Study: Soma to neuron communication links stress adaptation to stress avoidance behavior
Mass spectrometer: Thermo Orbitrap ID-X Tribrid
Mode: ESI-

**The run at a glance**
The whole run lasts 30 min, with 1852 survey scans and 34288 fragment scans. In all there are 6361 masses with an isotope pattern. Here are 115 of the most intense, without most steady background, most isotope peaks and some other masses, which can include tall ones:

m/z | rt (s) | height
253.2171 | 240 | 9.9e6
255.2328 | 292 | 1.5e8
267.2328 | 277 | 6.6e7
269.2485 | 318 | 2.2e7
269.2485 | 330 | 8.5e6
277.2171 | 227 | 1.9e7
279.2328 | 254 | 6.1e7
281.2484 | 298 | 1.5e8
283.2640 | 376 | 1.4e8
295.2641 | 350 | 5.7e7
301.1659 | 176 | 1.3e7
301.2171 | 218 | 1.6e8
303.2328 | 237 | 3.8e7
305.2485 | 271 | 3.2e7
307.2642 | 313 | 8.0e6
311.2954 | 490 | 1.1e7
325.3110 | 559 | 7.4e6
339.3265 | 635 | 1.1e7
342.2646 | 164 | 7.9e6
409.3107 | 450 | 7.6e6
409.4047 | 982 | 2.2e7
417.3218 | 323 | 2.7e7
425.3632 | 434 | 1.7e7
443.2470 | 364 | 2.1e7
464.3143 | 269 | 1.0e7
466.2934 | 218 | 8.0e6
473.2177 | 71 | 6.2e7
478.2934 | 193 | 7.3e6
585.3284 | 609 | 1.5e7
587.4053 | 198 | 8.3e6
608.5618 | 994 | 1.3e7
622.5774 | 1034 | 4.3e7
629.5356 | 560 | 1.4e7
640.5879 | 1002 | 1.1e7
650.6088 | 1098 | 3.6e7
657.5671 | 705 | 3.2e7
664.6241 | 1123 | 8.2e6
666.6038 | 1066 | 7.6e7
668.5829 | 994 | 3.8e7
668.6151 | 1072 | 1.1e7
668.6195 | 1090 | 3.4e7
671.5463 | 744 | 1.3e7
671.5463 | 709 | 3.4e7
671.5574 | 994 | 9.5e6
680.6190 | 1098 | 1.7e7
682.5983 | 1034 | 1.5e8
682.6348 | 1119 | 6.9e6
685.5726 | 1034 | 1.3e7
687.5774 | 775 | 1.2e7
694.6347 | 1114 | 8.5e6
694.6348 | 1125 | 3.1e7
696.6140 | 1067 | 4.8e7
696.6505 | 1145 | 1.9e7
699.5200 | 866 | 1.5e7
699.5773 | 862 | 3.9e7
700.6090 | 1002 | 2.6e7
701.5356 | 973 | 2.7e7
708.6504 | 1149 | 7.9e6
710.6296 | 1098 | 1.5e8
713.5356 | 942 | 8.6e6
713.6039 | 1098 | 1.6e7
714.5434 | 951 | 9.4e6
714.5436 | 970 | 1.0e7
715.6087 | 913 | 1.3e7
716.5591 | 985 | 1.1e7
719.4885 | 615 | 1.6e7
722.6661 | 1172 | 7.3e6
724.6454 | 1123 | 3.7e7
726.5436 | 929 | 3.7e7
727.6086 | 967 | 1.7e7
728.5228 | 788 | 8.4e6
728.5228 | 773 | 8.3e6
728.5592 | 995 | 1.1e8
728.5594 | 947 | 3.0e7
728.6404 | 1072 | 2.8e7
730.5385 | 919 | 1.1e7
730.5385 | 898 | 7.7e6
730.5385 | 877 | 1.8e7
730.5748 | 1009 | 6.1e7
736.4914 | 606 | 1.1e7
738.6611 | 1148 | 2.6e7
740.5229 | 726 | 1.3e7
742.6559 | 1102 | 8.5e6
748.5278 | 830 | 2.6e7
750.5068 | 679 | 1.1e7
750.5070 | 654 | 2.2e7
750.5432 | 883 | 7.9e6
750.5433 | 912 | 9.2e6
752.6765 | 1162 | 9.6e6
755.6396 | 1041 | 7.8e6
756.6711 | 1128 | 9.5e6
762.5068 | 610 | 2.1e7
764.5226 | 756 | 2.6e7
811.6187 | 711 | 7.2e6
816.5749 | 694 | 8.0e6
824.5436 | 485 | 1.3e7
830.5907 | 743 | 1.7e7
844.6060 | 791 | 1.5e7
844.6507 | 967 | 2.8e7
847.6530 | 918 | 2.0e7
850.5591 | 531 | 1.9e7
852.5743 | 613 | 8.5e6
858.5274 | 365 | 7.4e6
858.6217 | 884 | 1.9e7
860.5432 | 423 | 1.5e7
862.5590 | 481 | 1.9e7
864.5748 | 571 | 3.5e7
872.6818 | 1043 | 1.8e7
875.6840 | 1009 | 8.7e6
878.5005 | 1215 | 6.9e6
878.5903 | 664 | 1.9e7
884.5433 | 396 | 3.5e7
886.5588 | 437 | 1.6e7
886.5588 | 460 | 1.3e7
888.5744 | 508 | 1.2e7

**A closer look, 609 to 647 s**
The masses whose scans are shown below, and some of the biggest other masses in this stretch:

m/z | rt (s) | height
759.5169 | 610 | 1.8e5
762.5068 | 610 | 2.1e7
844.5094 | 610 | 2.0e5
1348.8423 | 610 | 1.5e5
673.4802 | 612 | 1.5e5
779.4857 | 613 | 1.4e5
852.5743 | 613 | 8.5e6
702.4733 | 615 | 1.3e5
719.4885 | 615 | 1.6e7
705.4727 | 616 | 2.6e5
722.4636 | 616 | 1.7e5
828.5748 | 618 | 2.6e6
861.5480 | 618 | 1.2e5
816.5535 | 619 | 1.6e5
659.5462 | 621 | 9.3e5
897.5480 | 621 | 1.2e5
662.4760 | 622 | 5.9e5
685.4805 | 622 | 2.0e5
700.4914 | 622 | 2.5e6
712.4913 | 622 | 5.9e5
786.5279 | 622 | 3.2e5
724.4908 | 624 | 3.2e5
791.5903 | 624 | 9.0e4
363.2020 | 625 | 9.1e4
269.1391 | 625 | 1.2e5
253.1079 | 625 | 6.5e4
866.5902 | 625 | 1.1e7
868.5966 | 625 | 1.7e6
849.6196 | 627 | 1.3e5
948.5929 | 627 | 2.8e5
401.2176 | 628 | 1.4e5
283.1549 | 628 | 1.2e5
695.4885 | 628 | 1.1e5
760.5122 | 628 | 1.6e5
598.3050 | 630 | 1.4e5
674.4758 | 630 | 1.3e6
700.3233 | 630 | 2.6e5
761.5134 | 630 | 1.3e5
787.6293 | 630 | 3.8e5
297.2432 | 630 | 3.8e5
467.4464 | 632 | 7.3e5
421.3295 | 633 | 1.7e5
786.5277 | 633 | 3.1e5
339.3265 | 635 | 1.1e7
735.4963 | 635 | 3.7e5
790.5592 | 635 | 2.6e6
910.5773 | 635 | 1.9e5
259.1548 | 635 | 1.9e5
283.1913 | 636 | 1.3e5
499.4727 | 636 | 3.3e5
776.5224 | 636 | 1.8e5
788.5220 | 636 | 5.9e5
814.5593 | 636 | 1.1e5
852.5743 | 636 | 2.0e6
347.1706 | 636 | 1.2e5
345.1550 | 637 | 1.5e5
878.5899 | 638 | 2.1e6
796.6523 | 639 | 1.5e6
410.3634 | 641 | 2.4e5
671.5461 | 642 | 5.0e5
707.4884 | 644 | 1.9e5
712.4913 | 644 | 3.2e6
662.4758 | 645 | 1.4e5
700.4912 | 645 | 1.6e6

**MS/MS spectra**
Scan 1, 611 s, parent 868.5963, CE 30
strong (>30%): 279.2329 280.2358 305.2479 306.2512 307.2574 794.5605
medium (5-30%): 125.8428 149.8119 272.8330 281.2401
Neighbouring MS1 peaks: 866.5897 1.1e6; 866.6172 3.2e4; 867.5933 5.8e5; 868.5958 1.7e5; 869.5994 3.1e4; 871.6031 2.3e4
Ion formula probably C48H85NO10P-. The selected precursor is its M+2 isotope peak.

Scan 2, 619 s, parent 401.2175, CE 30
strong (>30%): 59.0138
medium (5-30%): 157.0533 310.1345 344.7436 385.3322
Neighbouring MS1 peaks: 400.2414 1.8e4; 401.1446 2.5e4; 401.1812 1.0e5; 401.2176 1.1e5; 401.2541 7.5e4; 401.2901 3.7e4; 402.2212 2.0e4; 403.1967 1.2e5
Ion formula probably C20H33O8-. Confidence 0.89. The spectrum may be mixed.
Assigned peaks: 59.0138 = C2H3O2-

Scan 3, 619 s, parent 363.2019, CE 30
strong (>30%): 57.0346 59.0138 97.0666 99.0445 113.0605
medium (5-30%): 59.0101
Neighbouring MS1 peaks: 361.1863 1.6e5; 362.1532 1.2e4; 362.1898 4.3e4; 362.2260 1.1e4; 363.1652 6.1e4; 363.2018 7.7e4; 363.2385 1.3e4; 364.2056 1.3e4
Ion formula probably C17H31O8-. Confidence 0.81.
Assigned peaks: 57.0346 = C3H5O- | 59.0138 = C2H3O2- | 97.0666 = C6H9O- | 99.0445 = C5H7O2- | 113.0605 = C6H9O2-

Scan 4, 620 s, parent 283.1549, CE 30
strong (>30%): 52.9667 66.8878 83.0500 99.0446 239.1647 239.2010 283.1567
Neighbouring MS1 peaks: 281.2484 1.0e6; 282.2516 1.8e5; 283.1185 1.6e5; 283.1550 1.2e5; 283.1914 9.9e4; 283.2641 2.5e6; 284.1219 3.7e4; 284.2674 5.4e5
The ion is C15H23O5-. A better scan would help confirm this. Confidence 0.94. The spectrum may be mixed.
Assigned peaks: 83.0500 = C5H7O- | 99.0446 = C5H7O2- | 239.1647 = C14H23O3- loss of CO2 | 283.1567 = precursor

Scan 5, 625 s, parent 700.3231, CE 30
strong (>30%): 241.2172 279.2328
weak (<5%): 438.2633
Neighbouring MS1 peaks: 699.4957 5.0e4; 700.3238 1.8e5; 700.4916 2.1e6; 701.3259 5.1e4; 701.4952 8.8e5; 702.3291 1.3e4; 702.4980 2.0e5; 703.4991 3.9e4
Formula candidates: C39H46N3O9- 0.34. The spectrum may be mixed.

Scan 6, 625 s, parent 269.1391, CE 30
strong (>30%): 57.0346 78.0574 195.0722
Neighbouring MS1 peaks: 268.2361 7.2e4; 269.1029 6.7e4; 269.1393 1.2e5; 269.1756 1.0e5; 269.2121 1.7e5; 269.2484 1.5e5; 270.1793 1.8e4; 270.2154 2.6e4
Ion formula probably C14H21O5-. The spectrum may be mixed.

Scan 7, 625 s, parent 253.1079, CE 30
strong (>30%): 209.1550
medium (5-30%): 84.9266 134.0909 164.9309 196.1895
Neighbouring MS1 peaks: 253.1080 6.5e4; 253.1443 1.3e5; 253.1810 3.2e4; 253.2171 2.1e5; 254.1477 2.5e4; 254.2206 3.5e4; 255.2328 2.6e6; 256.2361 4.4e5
The ion is C13H17O5-. This ion alone may not settle the call. The spectrum may be mixed.

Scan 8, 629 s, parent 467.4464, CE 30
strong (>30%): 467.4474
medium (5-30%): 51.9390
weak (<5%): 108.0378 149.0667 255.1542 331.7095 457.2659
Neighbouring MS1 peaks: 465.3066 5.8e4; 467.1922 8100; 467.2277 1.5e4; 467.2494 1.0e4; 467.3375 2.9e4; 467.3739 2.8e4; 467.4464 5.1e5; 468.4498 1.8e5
Ion formula probably C30H59O3-. A better scan would help confirm this.

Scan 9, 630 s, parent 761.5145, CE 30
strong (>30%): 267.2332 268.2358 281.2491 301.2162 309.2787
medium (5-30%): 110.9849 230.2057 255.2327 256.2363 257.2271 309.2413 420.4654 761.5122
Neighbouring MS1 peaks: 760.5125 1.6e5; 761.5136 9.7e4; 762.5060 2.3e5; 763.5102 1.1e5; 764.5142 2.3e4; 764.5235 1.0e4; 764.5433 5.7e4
Ion formula probably C40H75NO10P-. The selected precursor is its M+1 isotope peak.

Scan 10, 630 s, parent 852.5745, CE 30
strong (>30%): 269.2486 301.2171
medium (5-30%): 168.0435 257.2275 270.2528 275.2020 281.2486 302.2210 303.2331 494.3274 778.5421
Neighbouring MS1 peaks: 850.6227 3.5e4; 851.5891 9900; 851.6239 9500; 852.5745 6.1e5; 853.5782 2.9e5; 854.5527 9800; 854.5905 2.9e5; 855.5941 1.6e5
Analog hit: PC 36:5 | [M+CH3COO]- | delta +14.0157 | +CH2. (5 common, 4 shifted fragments) That gives C45H80NO8P ([M+CH3COO]-). Suggests one more CH2 (methylated form or homolog). The formula is firmer than the structure.
Assigned peaks: 168.0435 = C4H11NO4P- | 257.2275 = C19H29- | 269.2486 = C17H33O2- | 301.2171 = C20H29O2-

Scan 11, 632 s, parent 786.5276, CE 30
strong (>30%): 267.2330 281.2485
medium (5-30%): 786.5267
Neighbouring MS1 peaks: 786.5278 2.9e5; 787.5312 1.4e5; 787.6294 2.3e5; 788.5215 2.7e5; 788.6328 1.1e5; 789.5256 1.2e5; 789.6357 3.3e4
Ion formula probably C42H77NO10P-. Confidence 0.62.
Assigned peaks: 267.2330 = C17H31O2- | 281.2485 = C18H33O2- | 786.5267 = precursor

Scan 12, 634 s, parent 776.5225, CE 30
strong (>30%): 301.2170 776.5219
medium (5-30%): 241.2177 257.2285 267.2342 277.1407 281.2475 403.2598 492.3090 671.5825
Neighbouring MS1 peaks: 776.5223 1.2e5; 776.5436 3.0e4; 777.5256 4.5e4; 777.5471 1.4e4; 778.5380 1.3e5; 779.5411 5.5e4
Likely formula C44H76NO8P ([M-H]-, ion C44H75NO8P-). Confidence 0.99. Likely class: Glycerophospholipids.
Assigned peaks: 241.2177 = C15H29O2- | 301.2170 = C20H29O2- | 492.3090 = C24H47NO7P- | 776.5219 = precursor

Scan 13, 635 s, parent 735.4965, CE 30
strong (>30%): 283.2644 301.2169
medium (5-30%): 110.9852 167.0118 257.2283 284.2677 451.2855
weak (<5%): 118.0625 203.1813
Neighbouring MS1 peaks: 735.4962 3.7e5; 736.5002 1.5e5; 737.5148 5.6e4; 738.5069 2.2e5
The ion is C42H72O8P-. Confidence 0.99. Likely class: Glycerophospholipids.
Assigned peaks: 110.9852 = CH4O4P- | 167.0118 = C4H8O5P- | 203.1813 = C15H23- | 257.2283 = C19H29- | 283.2644 = C18H35O2- | 301.2169 = C20H29O2-

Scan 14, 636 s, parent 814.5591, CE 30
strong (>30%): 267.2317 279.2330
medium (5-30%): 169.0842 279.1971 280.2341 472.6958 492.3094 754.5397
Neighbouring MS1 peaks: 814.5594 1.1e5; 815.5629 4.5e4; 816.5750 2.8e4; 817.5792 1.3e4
Level 3: PC 17:1_18:2 | C43H80NO8P | [M+HCOO]-.
Assigned peaks: 279.1971 = C17H27O3- | 279.2330 = C18H31O2- | 492.3094 = C24H47NO7P- | 754.5397 = C42H77NO8P- loss of C2H4O2

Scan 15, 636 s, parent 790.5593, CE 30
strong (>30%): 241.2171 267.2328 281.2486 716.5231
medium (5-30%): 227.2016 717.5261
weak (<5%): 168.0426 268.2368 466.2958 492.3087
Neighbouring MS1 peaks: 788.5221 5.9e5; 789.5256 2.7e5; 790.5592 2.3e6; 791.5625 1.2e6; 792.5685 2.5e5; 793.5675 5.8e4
[M+CH3COO]- of PC 15:0_17:1, C40H78NO8P (rule-based lipid annotation). Chain lengths come from the fragments; sn-positions and double-bond positions are open.
Assigned peaks: 168.0426 = C4H11NO4P- | 227.2016 = C14H27O2- | 241.2171 = C15H29O2- | 267.2328 = C17H31O2- | 281.2486 = C18H33O2- | 492.3087 = C24H47NO7P- | 716.5231 = C39H75NO8P- loss of C3H6O2

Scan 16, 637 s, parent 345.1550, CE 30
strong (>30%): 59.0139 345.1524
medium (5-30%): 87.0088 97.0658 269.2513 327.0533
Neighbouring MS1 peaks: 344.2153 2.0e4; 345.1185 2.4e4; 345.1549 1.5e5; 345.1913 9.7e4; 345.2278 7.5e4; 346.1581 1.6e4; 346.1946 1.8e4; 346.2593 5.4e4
Ion formula probably C16H25O8-. Confidence 0.81. The spectrum may be mixed.
Assigned peaks: 59.0139 = C2H3O2- | 87.0088 = C3H3O3- | 97.0658 = C6H9O- | 345.1524 = precursor

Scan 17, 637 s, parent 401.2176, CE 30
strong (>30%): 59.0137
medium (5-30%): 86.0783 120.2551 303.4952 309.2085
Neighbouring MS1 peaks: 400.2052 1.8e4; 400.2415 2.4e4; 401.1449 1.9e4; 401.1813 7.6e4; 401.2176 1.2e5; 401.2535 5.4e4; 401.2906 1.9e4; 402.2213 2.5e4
The ion is C20H33O8-. Confidence 1.00. The spectrum may be mixed.
Assigned peaks: 59.0137 = C2H3O2-

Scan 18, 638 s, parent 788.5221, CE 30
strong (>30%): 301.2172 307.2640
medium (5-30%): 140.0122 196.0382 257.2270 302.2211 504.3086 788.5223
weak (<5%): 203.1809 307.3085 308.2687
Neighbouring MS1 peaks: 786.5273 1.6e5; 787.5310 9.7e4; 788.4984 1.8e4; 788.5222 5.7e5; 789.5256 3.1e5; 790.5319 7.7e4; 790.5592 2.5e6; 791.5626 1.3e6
Level 3: PE 20:2_20:5 | C45H76NO8P | [M-H]-. Chain lengths come from the fragments; sn-positions and double-bond positions are open.
Assigned peaks: 140.0122 = C2H7NO4P- | 196.0382 = C5H11NO5P- | 203.1809 = C15H23- | 257.2270 = C19H29- | 301.2172 = C20H29O2- | 307.2640 = C20H35O2- | 504.3086 = C25H47NO7P- | 788.5223 = precursor

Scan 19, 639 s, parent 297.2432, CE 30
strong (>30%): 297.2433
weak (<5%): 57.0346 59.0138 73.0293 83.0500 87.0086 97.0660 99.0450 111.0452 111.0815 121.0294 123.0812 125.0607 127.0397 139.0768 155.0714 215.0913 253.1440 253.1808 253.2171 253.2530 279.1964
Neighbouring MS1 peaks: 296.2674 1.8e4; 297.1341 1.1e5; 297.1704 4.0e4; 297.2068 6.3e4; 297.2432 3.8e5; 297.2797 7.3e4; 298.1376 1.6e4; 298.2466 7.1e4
The ion is C18H33O3-. Confidence 0.99.
Assigned peaks: 57.0346 = C3H5O- | 59.0138 = C2H3O2- | 73.0293 = C3H5O2- | 83.0500 = C5H7O- | 87.0086 = C3H3O3- | 97.0660 = C6H9O- | 99.0450 = C5H7O2- | 111.0452 = C6H7O2- | 111.0815 = C7H11O- | 123.0812 = C8H11O- | 125.0607 = C7H9O2- | 127.0397 = C6H7O3- | 139.0768 = C8H11O2- | 155.0714 = C8H11O3- | 253.1808 = C15H25O3- loss of C3H8 | 253.2171 = C16H29O2- loss of C2H4O | 253.2530 = C17H33O- loss of CO2 | 297.2433 = precursor

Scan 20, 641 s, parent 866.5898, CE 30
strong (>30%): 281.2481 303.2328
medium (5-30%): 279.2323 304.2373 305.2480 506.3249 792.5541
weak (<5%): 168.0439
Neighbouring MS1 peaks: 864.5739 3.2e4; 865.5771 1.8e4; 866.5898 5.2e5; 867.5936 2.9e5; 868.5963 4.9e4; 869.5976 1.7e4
Level 3: PC 18:1_20:4 | C46H82NO8P | [M+CH3COO]-.
Assigned peaks: 168.0439 = C4H11NO4P- | 279.2323 = C18H31O2- | 281.2481 = C18H33O2- | 303.2328 = C20H31O2- | 305.2480 = C20H33O2- | 506.3249 = C25H49NO7P- | 792.5541 = C45H79NO8P- loss of C3H6O2

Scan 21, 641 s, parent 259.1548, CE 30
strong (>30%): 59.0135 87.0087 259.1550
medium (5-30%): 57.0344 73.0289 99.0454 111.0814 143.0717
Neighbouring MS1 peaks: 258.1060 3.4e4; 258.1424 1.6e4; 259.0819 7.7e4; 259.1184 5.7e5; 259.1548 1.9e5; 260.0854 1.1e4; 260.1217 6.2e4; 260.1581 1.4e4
The ion is C13H23O5-. Confidence 1.00.
Assigned peaks: 57.0344 = C3H5O- | 59.0135 = C2H3O2- | 73.0289 = C3H5O2- | 87.0087 = C3H3O3- | 99.0454 = C5H7O2- | 111.0814 = C7H11O- | 143.0717 = C7H11O3- | 259.1550 = precursor

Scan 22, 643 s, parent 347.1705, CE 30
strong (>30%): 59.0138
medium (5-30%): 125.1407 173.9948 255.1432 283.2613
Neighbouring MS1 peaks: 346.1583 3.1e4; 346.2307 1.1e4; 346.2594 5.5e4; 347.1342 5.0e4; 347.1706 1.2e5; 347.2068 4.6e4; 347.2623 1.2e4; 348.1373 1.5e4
Ion formula probably C16H27O8-. Confidence 0.85.
Assigned peaks: 59.0138 = C2H3O2-

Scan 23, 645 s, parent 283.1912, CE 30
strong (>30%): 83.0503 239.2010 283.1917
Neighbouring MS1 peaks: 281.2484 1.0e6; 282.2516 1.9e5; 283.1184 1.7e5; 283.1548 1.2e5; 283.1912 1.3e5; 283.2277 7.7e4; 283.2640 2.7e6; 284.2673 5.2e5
Likely formula C16H28O4 ([M-H]-, ion C16H27O4-). A better scan would help confirm this. Confidence 0.84. The spectrum may be mixed.
Candidates for C16H28O4 [M-H]-, with the chance of each: 10-Hexyl-11,12-dioxatricyclo[7.2.1.01,6]dodecane-2,3-diol, CCCCCCC1OC23OC1CCC2CCC(O)C3O (0.26) | none of these (0.74)
Assigned peaks: 83.0503 = C5H7O- | 239.2010 = C15H27O2- loss of CO2 | 283.1917 = precursor

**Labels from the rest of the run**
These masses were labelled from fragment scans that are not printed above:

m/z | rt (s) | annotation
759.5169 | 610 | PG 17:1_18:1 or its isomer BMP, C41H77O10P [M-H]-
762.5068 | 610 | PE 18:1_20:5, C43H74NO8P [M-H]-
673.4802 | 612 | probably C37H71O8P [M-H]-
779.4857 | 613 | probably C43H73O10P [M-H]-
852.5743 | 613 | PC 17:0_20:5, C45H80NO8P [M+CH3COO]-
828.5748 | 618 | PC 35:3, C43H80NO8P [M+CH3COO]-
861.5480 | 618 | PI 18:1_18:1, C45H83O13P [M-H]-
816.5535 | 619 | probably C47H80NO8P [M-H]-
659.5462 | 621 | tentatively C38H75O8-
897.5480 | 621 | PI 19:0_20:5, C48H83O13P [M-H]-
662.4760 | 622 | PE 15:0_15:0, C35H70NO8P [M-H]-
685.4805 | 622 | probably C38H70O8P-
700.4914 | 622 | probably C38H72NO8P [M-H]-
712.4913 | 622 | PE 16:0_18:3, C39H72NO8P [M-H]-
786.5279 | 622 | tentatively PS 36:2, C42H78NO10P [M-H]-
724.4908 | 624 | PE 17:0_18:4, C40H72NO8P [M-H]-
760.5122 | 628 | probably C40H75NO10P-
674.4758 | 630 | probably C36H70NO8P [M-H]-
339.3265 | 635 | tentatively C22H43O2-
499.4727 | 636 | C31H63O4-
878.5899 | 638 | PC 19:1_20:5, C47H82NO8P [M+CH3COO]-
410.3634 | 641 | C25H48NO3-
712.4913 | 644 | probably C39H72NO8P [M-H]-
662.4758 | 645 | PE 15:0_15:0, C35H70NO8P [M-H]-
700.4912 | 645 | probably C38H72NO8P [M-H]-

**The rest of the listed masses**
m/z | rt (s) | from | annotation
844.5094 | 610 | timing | probably [M-H+CH3COONa]- of the molecule that gives 762.5068 (PE 18:1_20:5)
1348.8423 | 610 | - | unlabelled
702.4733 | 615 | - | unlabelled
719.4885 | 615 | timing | probably [M+HCOO]- of the molecule that gives 673.4802 (C37H71O8P)
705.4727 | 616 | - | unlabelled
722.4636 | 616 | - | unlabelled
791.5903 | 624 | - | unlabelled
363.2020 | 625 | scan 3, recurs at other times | tentatively C17H31O8- (perhaps background, or a peak's tail)
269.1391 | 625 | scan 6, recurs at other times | tentatively C14H21O5- (the spectrum may be mixed) (perhaps background, or a peak's tail)
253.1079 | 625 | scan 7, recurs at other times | probably C13H17O5- (the spectrum may be mixed) (perhaps background, or a peak's tail)
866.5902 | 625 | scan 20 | PC 18:1_20:4, C46H82NO8P [M+CH3COO]-
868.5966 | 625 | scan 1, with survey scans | probably an isotope peak of 866.5902
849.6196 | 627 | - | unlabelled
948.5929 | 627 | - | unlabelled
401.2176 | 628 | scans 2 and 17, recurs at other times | tentatively C20H33O8- (the spectrum may be mixed) (perhaps background, or a peak's tail)
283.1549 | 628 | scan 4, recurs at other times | probably C15H23O5- (the spectrum may be mixed) (perhaps background, or a peak's tail)
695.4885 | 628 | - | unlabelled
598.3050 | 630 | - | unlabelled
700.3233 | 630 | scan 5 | unlabelled
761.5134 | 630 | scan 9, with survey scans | probably an isotope peak of 760.5122
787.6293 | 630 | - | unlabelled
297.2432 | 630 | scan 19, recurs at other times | C18H33O3- (perhaps background, or a peak's tail)
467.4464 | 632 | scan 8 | tentatively C30H59O3-
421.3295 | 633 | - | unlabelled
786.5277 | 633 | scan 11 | tentatively C42H77NO10P-
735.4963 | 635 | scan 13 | C42H72O8P-
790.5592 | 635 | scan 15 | PC 15:0_17:1, C40H78NO8P [M+CH3COO]-
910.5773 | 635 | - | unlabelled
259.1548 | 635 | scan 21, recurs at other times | C13H23O5- (perhaps background, or a peak's tail)
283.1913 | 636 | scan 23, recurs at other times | probably C16H28O4 [M-H]- (the spectrum may be mixed) (perhaps background, or a peak's tail)
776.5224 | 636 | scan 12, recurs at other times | probably C44H76NO8P [M-H]- (perhaps background, or a peak's tail)
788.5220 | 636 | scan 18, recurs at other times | PE 20:2_20:5, C45H76NO8P [M-H]- (perhaps background, or a peak's tail)
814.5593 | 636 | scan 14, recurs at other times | PC 17:1_18:2, C43H80NO8P [M+HCOO]- (perhaps background, or a peak's tail)
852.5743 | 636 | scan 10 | probably C45H80NO8P [M+CH3COO]-
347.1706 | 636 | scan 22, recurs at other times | tentatively C16H27O8- (perhaps background, or a peak's tail)
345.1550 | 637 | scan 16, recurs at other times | tentatively C16H25O8- (the spectrum may be mixed) (perhaps background, or a peak's tail)
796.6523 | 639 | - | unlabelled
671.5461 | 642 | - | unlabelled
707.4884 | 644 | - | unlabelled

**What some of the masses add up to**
- At 610 s, 2 masses probably come from one molecule, PE 18:1_20:5 (C43H74NO8P): 762.5068 [M-H]- and 844.5094 [M-H+CH3COONa]-.
- At 612 s, 2 masses probably come from one molecule, C37H71O8P: 673.4802 [M-H]- and 719.4885 [M+HCOO]-.